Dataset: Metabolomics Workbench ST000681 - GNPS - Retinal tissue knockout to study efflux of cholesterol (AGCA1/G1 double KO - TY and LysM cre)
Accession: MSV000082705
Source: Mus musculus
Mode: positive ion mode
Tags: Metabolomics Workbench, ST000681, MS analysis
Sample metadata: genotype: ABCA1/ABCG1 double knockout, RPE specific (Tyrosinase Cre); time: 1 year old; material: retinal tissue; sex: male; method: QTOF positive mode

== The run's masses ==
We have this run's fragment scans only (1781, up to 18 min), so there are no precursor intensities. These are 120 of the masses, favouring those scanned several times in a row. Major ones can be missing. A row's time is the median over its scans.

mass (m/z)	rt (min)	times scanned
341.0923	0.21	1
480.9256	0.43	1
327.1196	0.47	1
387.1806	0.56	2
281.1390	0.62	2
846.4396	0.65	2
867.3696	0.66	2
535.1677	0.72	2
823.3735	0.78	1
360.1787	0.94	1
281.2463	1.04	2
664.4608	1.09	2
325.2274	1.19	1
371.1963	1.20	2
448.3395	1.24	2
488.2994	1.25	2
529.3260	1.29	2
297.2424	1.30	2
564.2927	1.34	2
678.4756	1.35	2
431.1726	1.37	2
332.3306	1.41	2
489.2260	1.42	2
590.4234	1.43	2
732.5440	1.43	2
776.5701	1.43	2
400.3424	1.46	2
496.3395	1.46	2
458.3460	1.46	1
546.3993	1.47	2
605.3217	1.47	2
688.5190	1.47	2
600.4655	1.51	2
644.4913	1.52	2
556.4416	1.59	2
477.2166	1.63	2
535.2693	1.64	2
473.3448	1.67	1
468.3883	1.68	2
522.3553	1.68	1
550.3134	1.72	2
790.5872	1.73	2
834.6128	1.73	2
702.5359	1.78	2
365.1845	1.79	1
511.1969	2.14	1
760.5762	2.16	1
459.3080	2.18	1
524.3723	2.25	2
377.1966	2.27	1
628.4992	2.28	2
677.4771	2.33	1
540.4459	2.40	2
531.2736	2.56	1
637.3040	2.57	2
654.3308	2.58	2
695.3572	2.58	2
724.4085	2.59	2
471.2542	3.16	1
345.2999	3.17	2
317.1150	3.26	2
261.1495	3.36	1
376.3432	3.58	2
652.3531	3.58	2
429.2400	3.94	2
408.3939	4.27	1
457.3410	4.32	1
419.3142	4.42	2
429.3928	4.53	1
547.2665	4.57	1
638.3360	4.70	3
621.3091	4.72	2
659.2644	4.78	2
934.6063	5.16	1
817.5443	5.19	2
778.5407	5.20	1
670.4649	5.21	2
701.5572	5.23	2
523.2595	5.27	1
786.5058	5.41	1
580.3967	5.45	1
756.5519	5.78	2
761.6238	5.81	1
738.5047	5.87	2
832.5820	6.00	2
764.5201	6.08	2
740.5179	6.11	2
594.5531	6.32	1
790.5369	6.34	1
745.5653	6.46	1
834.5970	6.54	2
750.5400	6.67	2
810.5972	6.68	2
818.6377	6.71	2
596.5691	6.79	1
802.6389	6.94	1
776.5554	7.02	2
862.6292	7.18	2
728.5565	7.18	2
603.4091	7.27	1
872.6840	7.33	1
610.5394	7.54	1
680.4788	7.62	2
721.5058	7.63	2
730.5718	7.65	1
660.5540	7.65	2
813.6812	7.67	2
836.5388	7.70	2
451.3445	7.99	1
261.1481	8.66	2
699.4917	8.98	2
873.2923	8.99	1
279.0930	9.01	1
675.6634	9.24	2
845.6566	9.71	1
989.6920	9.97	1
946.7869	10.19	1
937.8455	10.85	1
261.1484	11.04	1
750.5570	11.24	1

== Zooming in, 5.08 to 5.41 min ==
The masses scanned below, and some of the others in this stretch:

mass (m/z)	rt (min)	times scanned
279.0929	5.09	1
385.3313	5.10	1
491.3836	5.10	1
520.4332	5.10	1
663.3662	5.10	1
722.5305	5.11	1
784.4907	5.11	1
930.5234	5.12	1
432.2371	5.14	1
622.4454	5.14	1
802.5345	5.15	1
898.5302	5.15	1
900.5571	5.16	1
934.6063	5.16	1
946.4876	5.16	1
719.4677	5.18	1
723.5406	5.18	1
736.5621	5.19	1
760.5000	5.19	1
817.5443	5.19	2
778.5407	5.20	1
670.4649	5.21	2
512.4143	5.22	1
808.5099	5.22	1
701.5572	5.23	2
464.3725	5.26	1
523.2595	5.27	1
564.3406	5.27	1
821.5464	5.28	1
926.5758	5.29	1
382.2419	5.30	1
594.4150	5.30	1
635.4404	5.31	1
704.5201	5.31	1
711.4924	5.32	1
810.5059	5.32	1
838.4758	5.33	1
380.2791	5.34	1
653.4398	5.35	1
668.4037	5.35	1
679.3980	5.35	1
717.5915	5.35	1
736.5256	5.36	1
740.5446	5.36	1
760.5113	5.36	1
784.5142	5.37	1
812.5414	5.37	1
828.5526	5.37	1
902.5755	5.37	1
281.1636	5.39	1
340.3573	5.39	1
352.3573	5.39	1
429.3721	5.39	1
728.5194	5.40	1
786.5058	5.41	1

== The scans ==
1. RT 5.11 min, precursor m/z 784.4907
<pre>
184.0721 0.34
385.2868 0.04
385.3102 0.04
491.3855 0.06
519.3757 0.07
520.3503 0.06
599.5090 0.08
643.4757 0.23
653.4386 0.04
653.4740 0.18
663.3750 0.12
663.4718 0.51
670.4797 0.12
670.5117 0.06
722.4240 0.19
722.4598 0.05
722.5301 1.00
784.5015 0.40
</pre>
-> Tentative composition C45H71NO8P+.

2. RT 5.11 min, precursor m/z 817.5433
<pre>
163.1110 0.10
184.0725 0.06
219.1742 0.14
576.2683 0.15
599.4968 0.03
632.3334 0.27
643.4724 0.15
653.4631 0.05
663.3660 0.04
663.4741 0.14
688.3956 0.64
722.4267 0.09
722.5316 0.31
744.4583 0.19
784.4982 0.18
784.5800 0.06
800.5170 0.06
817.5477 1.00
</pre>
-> Tentative composition C48H73N4O7+. This scan alone may not settle the call. (p = 0.69).
Fragment ions:
- m/z 219.1742 C15H23O+
- m/z 576.2683 C32H38N3O7+
- m/z 632.3334 C36H46N3O7+
- m/z 688.3956 C40H54N3O7+
- m/z 744.4583 C44H62N3O7+
- m/z 800.5170 C48H70N3O7+
- m/z 817.5477 precursor

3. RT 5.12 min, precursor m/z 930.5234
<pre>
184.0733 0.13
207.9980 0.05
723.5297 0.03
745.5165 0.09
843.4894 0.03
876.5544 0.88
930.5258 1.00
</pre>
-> Tentative composition C52H78NNaO10P+. This ion alone may not settle the call.

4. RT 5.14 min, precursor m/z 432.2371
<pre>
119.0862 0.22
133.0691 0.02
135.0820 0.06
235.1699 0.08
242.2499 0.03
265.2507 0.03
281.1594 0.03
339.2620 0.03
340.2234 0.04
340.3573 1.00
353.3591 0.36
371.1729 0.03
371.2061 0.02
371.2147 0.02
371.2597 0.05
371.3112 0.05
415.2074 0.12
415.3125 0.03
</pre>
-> Tentative composition C24H34NO6+. The call may need more than this one scan. Some main peaks are unassigned, so the spectrum may be mixed.

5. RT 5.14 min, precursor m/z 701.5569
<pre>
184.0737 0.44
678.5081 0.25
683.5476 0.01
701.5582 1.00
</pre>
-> SM 34:2;O2, C39H77N2O6P, [M+H]+; sphingomyelin by its class-specific fragments.
Fragment ions:
- m/z 184.0737 C5H15NO4P+
- m/z 701.5582 precursor

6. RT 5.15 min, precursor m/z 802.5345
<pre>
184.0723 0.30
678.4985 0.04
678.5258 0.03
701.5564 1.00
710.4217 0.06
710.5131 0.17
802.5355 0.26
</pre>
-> Probably PC 38:8, C46H76NO8P, as [M+H]+. This scan alone may not settle the call. (p = 0.83).
Fragment ions:
- m/z 184.0723 C5H15NO4P+
- m/z 710.5131 C40H73NO7P+
- m/z 802.5355 precursor

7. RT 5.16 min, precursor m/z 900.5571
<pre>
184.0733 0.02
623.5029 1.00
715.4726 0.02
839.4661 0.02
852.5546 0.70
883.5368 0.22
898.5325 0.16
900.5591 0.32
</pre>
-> Level 3: PI 38:6 | C47H79O13P | [M+NH4]+.
Fragment ions:
- m/z 883.5368 C47H80O13P+
- m/z 900.5591 precursor

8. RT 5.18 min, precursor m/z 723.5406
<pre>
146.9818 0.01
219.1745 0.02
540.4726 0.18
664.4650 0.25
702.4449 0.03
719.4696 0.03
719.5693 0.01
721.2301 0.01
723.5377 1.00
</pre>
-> Appears at about the same time as scan 5, and together they fit one molecule, C39H77N2O6P, as [M+H]+ there and [M+Na]+ here. A weak lead: SM 34:2;O2, C39H77N2O6P, [M+Na]+. (p = 0.54).
Fragment ions:
- m/z 219.1745 C15H23O+
- m/z 664.4650 C36H68NNaO6P+
- m/z 723.5377 precursor

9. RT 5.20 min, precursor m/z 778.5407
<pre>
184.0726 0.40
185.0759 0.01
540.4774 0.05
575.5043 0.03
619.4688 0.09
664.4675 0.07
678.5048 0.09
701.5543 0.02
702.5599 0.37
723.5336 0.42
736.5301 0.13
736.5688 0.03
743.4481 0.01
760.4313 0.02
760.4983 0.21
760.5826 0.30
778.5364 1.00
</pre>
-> Fragments are those of a phosphatidylcholine. Mass fits PC 36:6, C44H76NO8P, as [M+H]+.
Fragment ions:
- m/z 184.0726 C5H15NO4P+
- m/z 540.4774 C36H62NO2+
- m/z 575.5043 C37H67O4+
- m/z 664.4675 C38H67NO6P+
- m/z 723.5336 C42H76O7P+
- m/z 736.5301 C42H75NO7P+
- m/z 778.5364 precursor

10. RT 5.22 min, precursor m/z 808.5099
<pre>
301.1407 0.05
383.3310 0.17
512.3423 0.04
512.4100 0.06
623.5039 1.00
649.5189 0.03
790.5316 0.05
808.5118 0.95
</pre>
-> PS 38:6, C44H74NO10P, [M+H]+; phosphatidylserine by its class-specific fragments. Sum composition; the individual chains are not resolved.
Fragment ions:
- m/z 301.1407 C11H26O7P+
- m/z 383.3310 C27H43O+
- m/z 808.5118 precursor

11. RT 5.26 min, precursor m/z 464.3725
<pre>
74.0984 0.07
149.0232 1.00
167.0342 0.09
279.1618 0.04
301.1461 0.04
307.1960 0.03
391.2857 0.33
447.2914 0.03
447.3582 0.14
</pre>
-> Likely Didecyl phthalate, CCCCCCCCCCOC(=O)c1ccccc1C(=O)OCCCCCCCCCC or a close isomer (C28H46O4, [M+NH4]+). (p = 0.74).
Fragment ions:
- m/z 149.0232 C8H5O3+
- m/z 167.0342 C8H7O4+
- m/z 279.1618 C16H23O4+
- m/z 391.2857 C24H39O4+

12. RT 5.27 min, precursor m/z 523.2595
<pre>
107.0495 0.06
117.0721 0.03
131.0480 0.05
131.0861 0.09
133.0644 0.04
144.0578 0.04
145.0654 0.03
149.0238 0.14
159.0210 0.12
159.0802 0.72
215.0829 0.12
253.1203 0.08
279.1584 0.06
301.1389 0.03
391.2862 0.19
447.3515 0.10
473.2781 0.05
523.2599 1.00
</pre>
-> Tentative composition C31H40O5P+. (p = 0.57).
Fragment ions:
- m/z 107.0495 C7H7O+
- m/z 131.0861 C10H11+
- m/z 133.0644 C9H9O+
- m/z 145.0654 C10H9O+
- m/z 159.0210 C6H8O3P+
- m/z 159.0802 C11H11O+
- m/z 215.0829 C10H16O3P+
- m/z 253.1203 C10H22O5P+
- m/z 523.2599 precursor

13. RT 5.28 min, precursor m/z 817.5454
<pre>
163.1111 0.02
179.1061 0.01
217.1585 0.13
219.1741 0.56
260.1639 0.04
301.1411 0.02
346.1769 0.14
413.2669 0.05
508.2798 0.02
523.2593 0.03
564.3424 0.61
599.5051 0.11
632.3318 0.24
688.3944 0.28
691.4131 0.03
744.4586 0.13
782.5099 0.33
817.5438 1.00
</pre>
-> Ion C48H73N4O7+, likely [M+NH4]+ of C48H69N3O7; structure open. (p = 0.74). Likely class: Benzene and substituted derivatives.
Fragment ions:
- m/z 217.1585 C15H21O+
- m/z 219.1741 C15H23O+
- m/z 346.1769 C18H24N3O4+
- m/z 523.2593 C28H35N4O6+
- m/z 564.3424 C33H46N3O5+
- m/z 632.3318 C36H46N3O7+
- m/z 688.3944 C40H54N3O7+
- m/z 691.4131 C39H55N4O7+
- m/z 744.4586 C44H62N3O7+
- m/z 782.5099 C48H68N3O6+
- m/z 817.5438 precursor
Possible structures for C48H69N3O7 [M+NH4]+ (probability):
- 0.12 CC(C)(C)c1cc(Cn2c(=O)n(Cc3cc(C(C)(C)C)c(O)c(C(C)(C)C)c3)c(=O)n(C(O)c3cc(C(C)(C)C)c(O)c(C(C)(C)C)c3)c2=O)cc(C(C)(C)C)c1O (in silico)
- 0.04 CC(C)(C)c1cc(Cn2c(=O)n(Cc3cc(C(C)(C)C)c(O)c(C(C)(C)C)c3)c(=O)n(Cc3cc(C(C)(C)C)c(O)c(C(C)(C)CO)c3)c2=O)cc(C(C)(C)C)c1O (in silico)
- 0.84 other

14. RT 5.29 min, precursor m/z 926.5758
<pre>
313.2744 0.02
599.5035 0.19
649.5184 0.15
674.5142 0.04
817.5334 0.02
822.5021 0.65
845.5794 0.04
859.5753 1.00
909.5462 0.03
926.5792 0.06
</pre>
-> Probably PI 40:7, C49H81O13P, as [M+NH4]+. This scan alone may not settle the call. (p = 0.71).
Fragment ions:
- m/z 599.5035 C39H67O4+
- m/z 674.5142 C37H73NO7P+
- m/z 859.5753 C46H84O12P+
- m/z 926.5792 precursor

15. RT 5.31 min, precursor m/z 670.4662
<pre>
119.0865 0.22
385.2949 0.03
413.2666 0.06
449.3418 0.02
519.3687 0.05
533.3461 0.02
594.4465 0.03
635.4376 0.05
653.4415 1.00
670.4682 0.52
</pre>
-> Ion C40H64NO7+, likely [M+NH4]+ of C40H60O7; structure open. (p = 0.77).
Fragment ions:
- m/z 119.0865 C9H11+
- m/z 413.2666 C26H37O4+
- m/z 519.3687 C31H51O6+
- m/z 653.4415 C40H61O7+
- m/z 670.4682 precursor

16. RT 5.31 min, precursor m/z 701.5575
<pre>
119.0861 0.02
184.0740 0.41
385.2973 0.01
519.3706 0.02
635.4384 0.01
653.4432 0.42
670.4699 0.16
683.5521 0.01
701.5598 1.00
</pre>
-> SM 34:2;O2, C39H77N2O6P, [M+H]+; sphingomyelin by its class-specific fragments.
Fragment ions:
- m/z 119.0861 C9H11+
- m/z 184.0740 C5H15NO4P+
- m/z 701.5598 precursor

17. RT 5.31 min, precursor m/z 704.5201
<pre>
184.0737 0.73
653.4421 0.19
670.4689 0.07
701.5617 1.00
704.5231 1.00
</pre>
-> Fragments are those of a phosphatidylcholine. Mass fits PC 30:1, C38H74NO8P, as [M+H]+.
Fragment ions:
- m/z 184.0737 C5H15NO4P+
- m/z 704.5231 precursor

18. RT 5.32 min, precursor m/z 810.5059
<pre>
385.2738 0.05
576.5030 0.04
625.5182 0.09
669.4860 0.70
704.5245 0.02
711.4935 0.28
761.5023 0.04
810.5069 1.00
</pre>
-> Level 3: PE 42:11 | C47H72NO8P | [M+H]+. Only the total of carbons and double bonds is known.
Fragment ions:
- m/z 576.5030 C36H66NO4+
- m/z 625.5182 C41H69O4+
- m/z 810.5069 precursor

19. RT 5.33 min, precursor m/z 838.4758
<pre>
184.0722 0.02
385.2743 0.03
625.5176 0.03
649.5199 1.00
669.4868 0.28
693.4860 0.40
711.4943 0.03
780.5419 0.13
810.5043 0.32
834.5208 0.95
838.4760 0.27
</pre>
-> Tentative composition C48H69KN3O7+. This ion alone may not settle the call.

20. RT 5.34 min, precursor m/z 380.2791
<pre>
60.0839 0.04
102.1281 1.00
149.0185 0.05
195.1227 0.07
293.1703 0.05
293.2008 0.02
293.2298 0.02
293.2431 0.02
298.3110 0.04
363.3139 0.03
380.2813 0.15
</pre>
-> Small ions: 102.1281 C6H16N+. Candidate ion formulas, none certain: C22H38NO4+, score 0.59. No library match.

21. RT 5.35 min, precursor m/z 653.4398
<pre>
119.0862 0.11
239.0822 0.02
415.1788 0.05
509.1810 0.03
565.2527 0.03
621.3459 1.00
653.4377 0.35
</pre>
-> Tentative composition C40H61O7+. This ion alone may not settle the call. Some main peaks are unassigned, so the spectrum may be mixed.

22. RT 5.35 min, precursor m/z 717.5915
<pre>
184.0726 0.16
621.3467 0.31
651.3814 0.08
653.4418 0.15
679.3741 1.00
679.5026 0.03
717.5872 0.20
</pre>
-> Composition C40H82N2O6P+; not identified further. Some main peaks are unassigned, so the spectrum may be mixed.

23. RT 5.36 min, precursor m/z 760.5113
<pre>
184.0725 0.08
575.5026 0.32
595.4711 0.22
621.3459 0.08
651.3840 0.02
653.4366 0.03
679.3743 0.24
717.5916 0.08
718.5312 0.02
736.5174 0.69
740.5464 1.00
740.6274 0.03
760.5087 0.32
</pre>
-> Fragments are those of a phosphatidylserine. Mass fits PS 34:2, C40H74NO10P, as [M+H]+.
Fragment ions:
- m/z 575.5026 C37H67O4+
- m/z 760.5087 precursor

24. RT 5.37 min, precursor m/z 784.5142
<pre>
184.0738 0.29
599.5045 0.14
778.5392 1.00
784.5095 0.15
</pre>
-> Composition C42H75NO10P+; not identified further. Some main peaks are unassigned, so the spectrum may be mixed.

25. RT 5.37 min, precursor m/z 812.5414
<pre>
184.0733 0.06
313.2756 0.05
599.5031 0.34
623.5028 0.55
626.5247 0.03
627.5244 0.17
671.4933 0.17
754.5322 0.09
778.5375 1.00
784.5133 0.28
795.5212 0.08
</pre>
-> Tentative composition C44H79NO10P+. (p = 0.77).
Fragment ions:
- m/z 184.0733 C5H15NO4P+
- m/z 313.2756 C19H37O3+
- m/z 599.5031 C39H67O4+
- m/z 671.4933 C41H67O7+
- m/z 784.5133 C42H75NO10P+
- m/z 795.5212 C44H76O10P+

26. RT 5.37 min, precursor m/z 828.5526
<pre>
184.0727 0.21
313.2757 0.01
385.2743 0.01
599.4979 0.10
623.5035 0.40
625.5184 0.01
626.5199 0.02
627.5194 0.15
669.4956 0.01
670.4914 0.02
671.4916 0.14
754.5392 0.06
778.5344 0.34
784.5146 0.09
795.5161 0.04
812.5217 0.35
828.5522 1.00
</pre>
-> Fragments are those of a phosphatidylcholine. Mass fits PC 40:9, C48H78NO8P, as [M+H]+. Only the total of carbons and double bonds is known.
Fragment ions:
- m/z 184.0727 C5H15NO4P+
- m/z 778.5344 C44H77NO8P+
- m/z 812.5217 C47H75NO8P+
- m/z 828.5522 precursor

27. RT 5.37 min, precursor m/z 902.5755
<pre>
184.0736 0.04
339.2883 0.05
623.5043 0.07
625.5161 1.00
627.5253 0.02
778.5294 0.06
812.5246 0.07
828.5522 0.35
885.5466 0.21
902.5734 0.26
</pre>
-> Composition C47H85NO13P+; not identified further. (p = 0.91). Likely class: Glycerophospholipids. This scan alone may not settle the call.
Fragment ions:
- m/z 184.0736 C5H15NO4P+
- m/z 339.2883 C21H39O3+
- m/z 885.5466 C47H82O13P+
- m/z 902.5734 precursor

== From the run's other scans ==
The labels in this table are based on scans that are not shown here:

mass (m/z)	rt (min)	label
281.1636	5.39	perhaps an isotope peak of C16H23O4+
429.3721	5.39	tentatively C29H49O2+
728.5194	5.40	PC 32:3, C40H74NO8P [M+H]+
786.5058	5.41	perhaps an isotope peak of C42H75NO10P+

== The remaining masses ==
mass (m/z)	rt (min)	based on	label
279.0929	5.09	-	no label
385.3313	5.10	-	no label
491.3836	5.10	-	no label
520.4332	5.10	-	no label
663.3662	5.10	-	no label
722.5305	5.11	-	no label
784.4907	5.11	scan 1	tentatively C45H71NO8P+
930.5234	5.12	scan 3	tentatively C52H78NNaO10P+
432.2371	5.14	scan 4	tentatively C24H34NO6+ (the spectrum may be mixed)
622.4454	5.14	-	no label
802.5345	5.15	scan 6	likely PC 38:8, C46H76NO8P [M+H]+
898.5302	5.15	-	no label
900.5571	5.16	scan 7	PI 38:6, C47H79O13P [M+NH4]+
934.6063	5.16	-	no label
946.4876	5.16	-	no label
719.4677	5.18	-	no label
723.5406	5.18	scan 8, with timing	probably [M+Na]+ of the molecule that gives 701.5572 (SM 34:2;O2)
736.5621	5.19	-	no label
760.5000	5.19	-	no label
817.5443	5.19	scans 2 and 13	probably C48H69N3O7 [M+NH4]+
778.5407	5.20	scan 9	PC 36:6, C44H76NO8P [M+H]+
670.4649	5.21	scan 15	probably C40H60O7 [M+NH4]+
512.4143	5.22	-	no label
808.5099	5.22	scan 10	PS 38:6, C44H74NO10P [M+H]+
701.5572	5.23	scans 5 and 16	SM 34:2;O2, C39H77N2O6P [M+H]+
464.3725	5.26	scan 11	likely Didecyl phthalate or an isomer, C28H46O4 [M+NH4]+, usually a lab contaminant
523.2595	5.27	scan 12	tentatively C31H40O5P+
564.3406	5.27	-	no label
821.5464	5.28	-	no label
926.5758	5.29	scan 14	likely PI 40:7, C49H81O13P [M+NH4]+
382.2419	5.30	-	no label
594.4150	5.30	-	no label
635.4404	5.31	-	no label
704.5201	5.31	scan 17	PC 30:1, C38H74NO8P [M+H]+
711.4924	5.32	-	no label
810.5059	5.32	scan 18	PE 42:11, C47H72NO8P [M+H]+
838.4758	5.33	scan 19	tentatively C48H69KN3O7+
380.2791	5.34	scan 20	no label
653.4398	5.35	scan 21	tentatively C40H61O7+ (the spectrum may be mixed)
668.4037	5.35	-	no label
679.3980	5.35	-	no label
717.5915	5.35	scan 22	probably C40H82N2O6P+ (the spectrum may be mixed)
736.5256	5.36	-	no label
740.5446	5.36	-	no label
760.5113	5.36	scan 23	PS 34:2, C40H74NO10P [M+H]+
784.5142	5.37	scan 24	probably C42H75NO10P+ (the spectrum may be mixed)
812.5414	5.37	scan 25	tentatively C44H79NO10P+
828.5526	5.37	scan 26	PC 40:9, C48H78NO8P [M+H]+
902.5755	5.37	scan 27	probably C47H85NO13P+
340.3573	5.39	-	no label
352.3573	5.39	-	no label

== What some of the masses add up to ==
- At 5.23 min, 2 masses probably come from one molecule, SM 34:2;O2 (C39H77N2O6P): 701.5572 [M+H]+ and 723.5406 [M+Na]+.